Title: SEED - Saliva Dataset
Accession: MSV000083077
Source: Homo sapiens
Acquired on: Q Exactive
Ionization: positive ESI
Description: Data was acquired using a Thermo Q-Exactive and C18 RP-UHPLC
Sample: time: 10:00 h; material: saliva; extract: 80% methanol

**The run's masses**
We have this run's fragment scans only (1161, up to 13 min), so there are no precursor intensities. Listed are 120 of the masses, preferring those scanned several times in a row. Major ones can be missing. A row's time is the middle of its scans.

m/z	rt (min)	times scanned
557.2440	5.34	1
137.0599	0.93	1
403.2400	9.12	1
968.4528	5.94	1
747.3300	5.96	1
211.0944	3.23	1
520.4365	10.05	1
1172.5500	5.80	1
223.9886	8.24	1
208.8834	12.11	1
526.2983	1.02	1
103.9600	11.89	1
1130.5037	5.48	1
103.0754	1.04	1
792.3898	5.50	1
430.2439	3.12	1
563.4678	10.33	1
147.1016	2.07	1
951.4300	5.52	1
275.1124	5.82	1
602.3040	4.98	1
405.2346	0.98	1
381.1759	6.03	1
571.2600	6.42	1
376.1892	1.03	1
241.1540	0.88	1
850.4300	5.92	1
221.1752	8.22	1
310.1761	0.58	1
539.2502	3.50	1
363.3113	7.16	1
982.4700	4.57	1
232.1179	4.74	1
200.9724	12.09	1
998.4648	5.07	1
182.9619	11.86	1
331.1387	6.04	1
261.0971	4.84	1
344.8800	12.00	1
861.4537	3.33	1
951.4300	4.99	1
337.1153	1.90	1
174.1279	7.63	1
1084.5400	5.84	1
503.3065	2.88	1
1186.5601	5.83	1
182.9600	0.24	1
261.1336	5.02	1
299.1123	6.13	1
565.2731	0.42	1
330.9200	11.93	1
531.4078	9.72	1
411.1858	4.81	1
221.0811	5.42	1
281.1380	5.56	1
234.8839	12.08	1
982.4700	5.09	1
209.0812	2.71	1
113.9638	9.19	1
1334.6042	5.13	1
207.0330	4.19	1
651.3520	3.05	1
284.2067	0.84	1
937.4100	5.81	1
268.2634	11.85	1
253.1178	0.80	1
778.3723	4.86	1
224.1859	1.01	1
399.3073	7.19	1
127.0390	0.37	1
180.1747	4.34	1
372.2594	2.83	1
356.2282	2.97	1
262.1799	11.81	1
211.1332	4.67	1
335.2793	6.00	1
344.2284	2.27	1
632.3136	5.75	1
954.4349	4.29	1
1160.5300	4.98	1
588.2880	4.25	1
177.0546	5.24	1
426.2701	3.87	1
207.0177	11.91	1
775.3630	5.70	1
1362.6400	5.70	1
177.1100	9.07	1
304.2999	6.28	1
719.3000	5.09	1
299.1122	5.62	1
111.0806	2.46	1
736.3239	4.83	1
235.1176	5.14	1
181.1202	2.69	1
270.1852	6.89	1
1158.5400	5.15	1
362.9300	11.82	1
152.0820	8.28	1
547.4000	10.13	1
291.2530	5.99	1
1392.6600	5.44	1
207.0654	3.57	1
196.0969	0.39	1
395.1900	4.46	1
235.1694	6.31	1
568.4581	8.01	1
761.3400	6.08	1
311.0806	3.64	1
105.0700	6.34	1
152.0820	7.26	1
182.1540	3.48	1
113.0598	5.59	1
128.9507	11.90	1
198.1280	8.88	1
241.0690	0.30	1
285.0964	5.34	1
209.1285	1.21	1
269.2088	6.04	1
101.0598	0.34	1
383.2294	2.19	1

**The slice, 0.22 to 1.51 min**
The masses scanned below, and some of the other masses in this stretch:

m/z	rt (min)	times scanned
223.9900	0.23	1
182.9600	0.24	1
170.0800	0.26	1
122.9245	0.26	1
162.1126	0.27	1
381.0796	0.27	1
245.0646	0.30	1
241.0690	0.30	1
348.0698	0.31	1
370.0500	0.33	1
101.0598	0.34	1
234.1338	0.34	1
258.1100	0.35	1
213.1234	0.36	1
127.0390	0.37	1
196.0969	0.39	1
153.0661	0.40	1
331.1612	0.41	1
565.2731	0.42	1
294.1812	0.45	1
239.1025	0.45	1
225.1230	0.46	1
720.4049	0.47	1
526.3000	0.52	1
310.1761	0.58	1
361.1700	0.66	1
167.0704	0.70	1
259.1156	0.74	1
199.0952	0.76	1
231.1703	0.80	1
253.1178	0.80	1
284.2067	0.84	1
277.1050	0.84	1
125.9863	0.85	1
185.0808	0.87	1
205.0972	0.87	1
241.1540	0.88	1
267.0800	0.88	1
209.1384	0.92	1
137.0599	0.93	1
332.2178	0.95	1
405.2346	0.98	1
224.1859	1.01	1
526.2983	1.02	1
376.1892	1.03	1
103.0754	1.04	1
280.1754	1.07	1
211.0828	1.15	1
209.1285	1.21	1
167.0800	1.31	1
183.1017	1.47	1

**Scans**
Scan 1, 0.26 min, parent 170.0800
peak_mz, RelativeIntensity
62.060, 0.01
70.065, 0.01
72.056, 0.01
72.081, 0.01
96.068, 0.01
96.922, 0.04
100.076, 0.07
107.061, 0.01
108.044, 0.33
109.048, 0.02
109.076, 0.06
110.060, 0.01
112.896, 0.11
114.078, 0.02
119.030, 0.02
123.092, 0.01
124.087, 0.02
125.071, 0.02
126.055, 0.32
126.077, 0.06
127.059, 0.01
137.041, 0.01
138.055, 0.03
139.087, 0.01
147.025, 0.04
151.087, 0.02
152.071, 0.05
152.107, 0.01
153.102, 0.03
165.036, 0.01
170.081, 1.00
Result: By mass alone: 152.071 C8H10NO2+, 126.055 C6H8NO2+, 109.076 C6H9N2+, 108.044 C6H6NO+, 100.076 C5H10NO+. No formula scored well. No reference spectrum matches.

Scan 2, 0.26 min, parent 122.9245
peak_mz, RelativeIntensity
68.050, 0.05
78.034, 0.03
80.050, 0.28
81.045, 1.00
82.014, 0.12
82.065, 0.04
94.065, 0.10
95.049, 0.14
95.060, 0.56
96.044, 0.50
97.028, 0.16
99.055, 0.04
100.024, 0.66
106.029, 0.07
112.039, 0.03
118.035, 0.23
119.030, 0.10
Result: No formula scored well. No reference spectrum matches.

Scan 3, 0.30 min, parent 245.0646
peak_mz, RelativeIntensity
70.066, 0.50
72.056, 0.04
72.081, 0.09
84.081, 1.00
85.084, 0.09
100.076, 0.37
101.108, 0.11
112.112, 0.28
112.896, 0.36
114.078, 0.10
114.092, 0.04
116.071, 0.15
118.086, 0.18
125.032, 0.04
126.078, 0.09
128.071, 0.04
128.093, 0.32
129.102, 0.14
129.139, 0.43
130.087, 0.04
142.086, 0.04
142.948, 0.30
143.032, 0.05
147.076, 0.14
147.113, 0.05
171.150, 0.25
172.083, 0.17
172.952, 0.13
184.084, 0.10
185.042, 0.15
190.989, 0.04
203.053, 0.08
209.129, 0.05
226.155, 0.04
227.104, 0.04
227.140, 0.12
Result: Neutral losses: C2H4O2 to 185.042. By mass alone: 70.066 C4H8N+. No formula scored well. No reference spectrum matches.

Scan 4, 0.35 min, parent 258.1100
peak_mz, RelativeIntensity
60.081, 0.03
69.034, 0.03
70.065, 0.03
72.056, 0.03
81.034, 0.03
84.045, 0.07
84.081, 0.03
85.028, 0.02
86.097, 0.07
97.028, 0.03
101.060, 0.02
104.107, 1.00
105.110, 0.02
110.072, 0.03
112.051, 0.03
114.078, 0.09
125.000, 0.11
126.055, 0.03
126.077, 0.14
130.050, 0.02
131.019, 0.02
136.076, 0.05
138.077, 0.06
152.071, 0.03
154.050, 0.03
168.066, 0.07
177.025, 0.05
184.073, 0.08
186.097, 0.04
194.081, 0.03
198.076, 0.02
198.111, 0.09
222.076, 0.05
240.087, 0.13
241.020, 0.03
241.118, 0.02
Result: Fragments: 184.073 C5H15NO4P+, 168.066 C8H10NO3+, 125.000 C2H6O4P+, 104.107 C5H14NO+. Best ion formula, uncertain: C8H21NO6P+. (p = 0.89) Likely class: Glycerophospholipids.

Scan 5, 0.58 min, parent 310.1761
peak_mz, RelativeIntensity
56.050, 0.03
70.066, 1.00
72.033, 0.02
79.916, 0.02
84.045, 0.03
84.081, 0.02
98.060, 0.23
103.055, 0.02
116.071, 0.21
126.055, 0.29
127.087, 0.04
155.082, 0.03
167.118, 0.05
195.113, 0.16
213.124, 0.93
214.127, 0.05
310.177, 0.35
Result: Peaks explained: 213.124 C10H17N2O3+, 126.055 C6H8NO2+, 70.066 C4H8N+. Ion formula C15H24N3O4+; adduct and structure open. (p = 1.00) Likely class: Polypeptides.

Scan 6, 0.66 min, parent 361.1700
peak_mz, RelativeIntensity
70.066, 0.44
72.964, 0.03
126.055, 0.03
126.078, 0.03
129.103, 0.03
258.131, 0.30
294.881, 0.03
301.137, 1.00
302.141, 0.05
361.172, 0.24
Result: By mass alone: 70.066 C4H8N+. Candidate ion formulas, none certain: C18H25N4O2S+, score 0.18. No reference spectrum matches.

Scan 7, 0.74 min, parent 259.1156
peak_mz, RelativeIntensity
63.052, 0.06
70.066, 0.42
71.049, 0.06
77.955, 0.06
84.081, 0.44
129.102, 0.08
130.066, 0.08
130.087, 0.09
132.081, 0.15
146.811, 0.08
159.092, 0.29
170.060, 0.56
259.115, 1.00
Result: By mass alone: 159.092 C10H11N2+, 132.081 C9H10N+, 130.087 C6H12NO2+, 84.081 C5H10N+, 70.066 C4H8N+. No formula scored well. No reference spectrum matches.

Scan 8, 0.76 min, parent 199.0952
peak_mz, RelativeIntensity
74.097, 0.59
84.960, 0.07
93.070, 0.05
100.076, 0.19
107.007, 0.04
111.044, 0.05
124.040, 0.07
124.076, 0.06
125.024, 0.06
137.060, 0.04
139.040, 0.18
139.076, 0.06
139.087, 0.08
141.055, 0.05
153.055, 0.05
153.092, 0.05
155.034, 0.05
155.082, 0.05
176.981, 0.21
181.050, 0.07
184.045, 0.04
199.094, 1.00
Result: By mass alone: 139.087 C7H11N2O+, 139.040 C7H7O3+, 125.024 C6H5O3+, 124.076 C7H10NO+, 124.040 C6H6NO2+. No formula scored well. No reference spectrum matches.

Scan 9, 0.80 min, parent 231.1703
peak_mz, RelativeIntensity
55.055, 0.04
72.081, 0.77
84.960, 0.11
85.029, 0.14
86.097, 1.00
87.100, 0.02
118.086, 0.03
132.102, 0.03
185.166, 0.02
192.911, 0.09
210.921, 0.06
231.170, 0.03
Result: Fragment formulas: 86.097 C5H12N+, 72.081 C4H10N+. Likely formula C11H22N2O3 ([M+H]+, ion C11H23N2O3+). (p = 0.99). Likely class: Carboxylic acids and derivatives.
Structure candidates for C11H22N2O3 [M+H]+, most likely first:
  Valylleucine, CC(C)CC(NC(=O)C(N)C(C)C)C(=O)O, p=0.18
  ValylIsoleucine, CCC(C)C(NC(=O)C(N)C(C)C)C(=O)O, p=0.08
  something else, p=0.74

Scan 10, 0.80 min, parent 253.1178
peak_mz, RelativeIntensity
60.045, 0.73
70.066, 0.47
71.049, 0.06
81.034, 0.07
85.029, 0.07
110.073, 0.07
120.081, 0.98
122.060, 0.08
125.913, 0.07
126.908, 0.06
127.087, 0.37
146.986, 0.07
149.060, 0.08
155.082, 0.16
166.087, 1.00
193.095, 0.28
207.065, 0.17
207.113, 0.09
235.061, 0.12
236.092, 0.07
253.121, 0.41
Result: Peaks explained: 166.087 C9H12NO2+, 120.081 C8H10N+. [M+H]+ of C12H16N2O4; probably Ser-phe, NC(CO)C(=O)NC(Cc1ccccc1)C(=O)O or a near isomer. (p = 0.88)

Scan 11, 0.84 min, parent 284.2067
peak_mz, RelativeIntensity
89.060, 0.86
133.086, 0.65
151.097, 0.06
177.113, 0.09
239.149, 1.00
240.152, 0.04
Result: Neutral losses: C2H7N to 239.149. Fragments: 239.149 C10H23O6+, 89.060 C4H9O2+. Tentatively 3,6,9,12,15-Pentaoxaheptadecan-1-ol, CCOCCOCCOCCOCCOCCO (C12H26O6, [M+NH4]+). (p = 0.55). Likely class: Organooxygen compounds.
Structure candidates for C12H26O6 [M+NH4]+, most likely first:
  3,6,9,12,15-Pentaoxaheptadecan-1-ol, CCOCCOCCOCCOCCOCCO, p=0.55
  something else, p=0.45

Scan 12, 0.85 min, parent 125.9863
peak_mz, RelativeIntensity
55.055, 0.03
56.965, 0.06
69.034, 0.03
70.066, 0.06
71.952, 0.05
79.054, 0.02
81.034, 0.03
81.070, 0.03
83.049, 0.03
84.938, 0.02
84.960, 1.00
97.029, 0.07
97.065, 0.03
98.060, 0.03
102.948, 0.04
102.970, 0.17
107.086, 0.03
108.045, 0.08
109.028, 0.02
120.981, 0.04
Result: Likely calcium adduct ion: CaC3H4NO2+. (p = 0.65)

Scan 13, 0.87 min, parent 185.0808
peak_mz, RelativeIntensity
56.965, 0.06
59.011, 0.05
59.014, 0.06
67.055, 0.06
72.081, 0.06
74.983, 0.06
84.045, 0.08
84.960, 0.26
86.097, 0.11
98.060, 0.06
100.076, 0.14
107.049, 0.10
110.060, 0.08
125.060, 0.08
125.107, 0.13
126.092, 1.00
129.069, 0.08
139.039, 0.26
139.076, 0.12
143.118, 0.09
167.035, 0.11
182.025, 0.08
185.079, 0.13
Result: Neutral losses: CH2O2 to 139.076, C2H6O to 139.039. By mass alone: 139.076 C8H11O2+, 139.039 C7H7O3+, 125.060 C7H9O2+, 110.060 C6H8NO+, 107.049 C7H7O+. No formula scored well. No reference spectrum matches.

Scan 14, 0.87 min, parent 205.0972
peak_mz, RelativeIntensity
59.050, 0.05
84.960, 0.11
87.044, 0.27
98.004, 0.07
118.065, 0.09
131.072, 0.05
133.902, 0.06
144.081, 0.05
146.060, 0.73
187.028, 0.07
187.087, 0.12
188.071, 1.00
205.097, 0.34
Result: Neutral losses: NH3 to 188.071, H2O to 187.087. Assigned product ions: 188.071 C11H10NO2+, 146.060 C9H8NO+, 87.044 C4H7O2+. Likely Tryptophan, NC(Cc1c[nH]c2ccccc12)C(=O)O (C11H12N2O2, [M+H]+). (p = 0.79).
Structure candidates for C11H12N2O2 [M+H]+, most likely first:
  Tryptophan, NC(Cc1c[nH]c2ccccc12)C(=O)O, p=0.79
  something else, p=0.21

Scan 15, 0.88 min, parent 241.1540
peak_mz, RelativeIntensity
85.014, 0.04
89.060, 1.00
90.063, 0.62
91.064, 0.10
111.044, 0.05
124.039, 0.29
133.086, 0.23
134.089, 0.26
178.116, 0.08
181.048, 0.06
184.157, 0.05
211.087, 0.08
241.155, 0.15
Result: Best ion formula, uncertain: C12H21N2O3+. A better scan would help confirm this. (p = 0.51).
Structure candidates for C12H20N2O3 [M+H]+, most likely first:
  CCCc1nc(C(=O)OCC)c(C(C)(C)O)[nH]1, p=0.16
  CCC1=C(C(O)O)C=C(C(=O)NC)N(CC)C1, p=0.07
  something else, p=0.77

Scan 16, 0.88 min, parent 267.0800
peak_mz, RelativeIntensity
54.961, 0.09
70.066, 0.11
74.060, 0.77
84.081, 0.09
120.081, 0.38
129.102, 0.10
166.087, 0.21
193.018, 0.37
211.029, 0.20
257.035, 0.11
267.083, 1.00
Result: By mass alone: 166.087 C9H12NO2+, 129.102 C6H13N2O+, 120.081 C8H10N+, 74.060 C3H8NO+, 70.066 C4H8N+. No formula scored well. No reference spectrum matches.

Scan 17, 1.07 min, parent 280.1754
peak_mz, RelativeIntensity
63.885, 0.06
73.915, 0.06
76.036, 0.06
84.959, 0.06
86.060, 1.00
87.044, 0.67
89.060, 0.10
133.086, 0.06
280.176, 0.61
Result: Assigned product ions: 133.086 C6H13O3+, 89.060 C4H9O2+, 87.044 C4H7O2+, 86.060 C4H8NO+. Likely formula C12H25NO6 ([M+H]+, ion C12H26NO6+). (p = 0.94).
Structure candidates for C12H25NO6 [M+H]+, most likely first:
  NCCCC(=O)OCCOCCOCCOCCO, p=0.36
  CC(=O)NCCOCCOCCOCCOCCO (in silico), p=0.08
  4-[2-[2-[2-(2-hydroxyethoxy)ethoxy]ethoxy]ethoxy]butanamide, NC(=O)CCCOCCOCCOCCOCCO, p=0.05
  something else, p=0.51

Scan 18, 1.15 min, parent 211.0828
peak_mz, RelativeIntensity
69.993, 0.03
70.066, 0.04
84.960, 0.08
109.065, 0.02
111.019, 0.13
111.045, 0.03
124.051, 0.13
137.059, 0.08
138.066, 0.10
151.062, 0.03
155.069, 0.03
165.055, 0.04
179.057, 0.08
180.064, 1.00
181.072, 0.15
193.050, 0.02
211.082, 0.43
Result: Assigned ions: 181.072 C7H9N4O2+, 111.019 C4H3N2O2+. Likely formula C8H10N4O3 ([M+H]+, ion C8H11N4O3+). (p = 0.87). Likely class: Imidazopyrimidines.
Structure candidates for C8H10N4O3 [M+H]+, most likely first:
  COn1c(=O)c2c(ncn2C)n(C)c1=O (in silico), p=0.15
  1-methoxy-3,8-dimethyl-7H-purine-2,6-dione, COn1c(=O)c2[nH]c(C)nc2n(C)c1=O, p=0.07
  6-methoxy-1,4-dimethylpyrazolo[4,5-d]pyrimidine-5,7-dione, COn1c(=O)c2c(cnn2C)n(C)c1=O, p=0.05
  something else, p=0.73

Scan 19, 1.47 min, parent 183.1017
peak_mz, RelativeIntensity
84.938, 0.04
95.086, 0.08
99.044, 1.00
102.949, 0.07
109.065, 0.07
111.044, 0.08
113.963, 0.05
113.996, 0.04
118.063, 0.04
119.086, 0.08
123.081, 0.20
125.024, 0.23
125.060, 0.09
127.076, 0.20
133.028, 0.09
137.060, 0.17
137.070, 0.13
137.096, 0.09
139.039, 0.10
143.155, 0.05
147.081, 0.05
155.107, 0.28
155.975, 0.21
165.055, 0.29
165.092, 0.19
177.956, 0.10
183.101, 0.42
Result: Peaks explained: 155.107 C9H15O2+, 125.024 C6H5O3+, 123.081 C8H11O+, 99.044 C5H7O2+. Likely formula C10H14O3 ([M+H]+, ion C10H15O3+). (p = 0.82)

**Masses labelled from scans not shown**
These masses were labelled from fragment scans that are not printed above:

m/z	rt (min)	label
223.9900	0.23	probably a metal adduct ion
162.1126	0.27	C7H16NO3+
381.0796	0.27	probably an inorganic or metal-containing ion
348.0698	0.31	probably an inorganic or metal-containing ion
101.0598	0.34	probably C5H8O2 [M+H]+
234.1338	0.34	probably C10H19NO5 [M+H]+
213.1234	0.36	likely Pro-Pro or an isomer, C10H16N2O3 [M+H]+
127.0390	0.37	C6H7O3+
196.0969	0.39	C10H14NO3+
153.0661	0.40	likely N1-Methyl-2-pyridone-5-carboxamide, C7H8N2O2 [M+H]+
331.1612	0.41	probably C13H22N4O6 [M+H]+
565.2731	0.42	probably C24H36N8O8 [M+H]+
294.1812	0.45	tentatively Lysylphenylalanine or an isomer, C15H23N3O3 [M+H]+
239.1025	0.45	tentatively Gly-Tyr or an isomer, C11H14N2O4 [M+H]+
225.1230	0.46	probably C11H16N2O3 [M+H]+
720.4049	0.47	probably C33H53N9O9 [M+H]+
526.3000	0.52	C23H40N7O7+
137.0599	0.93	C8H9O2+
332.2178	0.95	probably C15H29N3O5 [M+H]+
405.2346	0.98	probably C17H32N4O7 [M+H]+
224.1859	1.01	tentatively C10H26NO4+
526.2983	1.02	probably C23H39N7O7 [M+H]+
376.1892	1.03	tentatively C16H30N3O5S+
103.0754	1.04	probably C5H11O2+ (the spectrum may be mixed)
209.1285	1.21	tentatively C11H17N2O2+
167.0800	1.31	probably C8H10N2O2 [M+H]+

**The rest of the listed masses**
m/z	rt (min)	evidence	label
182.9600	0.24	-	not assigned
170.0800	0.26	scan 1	not assigned
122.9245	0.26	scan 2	not assigned
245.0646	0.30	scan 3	not assigned
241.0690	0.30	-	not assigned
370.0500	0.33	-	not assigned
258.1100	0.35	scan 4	tentatively C8H21NO6P+
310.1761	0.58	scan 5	C15H24N3O4+
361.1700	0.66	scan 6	not assigned
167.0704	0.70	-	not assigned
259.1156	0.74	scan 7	not assigned
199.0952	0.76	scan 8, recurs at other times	not assigned (perhaps background, or a peak's tail)
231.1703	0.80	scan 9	probably C11H22N2O3 [M+H]+
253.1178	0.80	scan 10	likely Ser-phe or an isomer, C12H16N2O4 [M+H]+
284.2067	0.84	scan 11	tentatively 3,6,9,12,15-Pentaoxaheptadecan-1-ol, C12H26O6 [M+NH4]+, usually a lab contaminant
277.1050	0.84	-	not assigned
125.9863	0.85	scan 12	probably a calcium adduct ion
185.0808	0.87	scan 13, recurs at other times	not assigned (perhaps background, or a peak's tail)
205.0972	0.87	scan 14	likely Tryptophan, C11H12N2O2 [M+H]+
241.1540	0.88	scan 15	tentatively C12H21N2O3+
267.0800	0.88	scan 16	not assigned
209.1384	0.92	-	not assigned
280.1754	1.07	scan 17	probably C12H25NO6 [M+H]+
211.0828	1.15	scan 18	probably C8H10N4O3 [M+H]+
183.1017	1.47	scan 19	probably C10H14O3 [M+H]+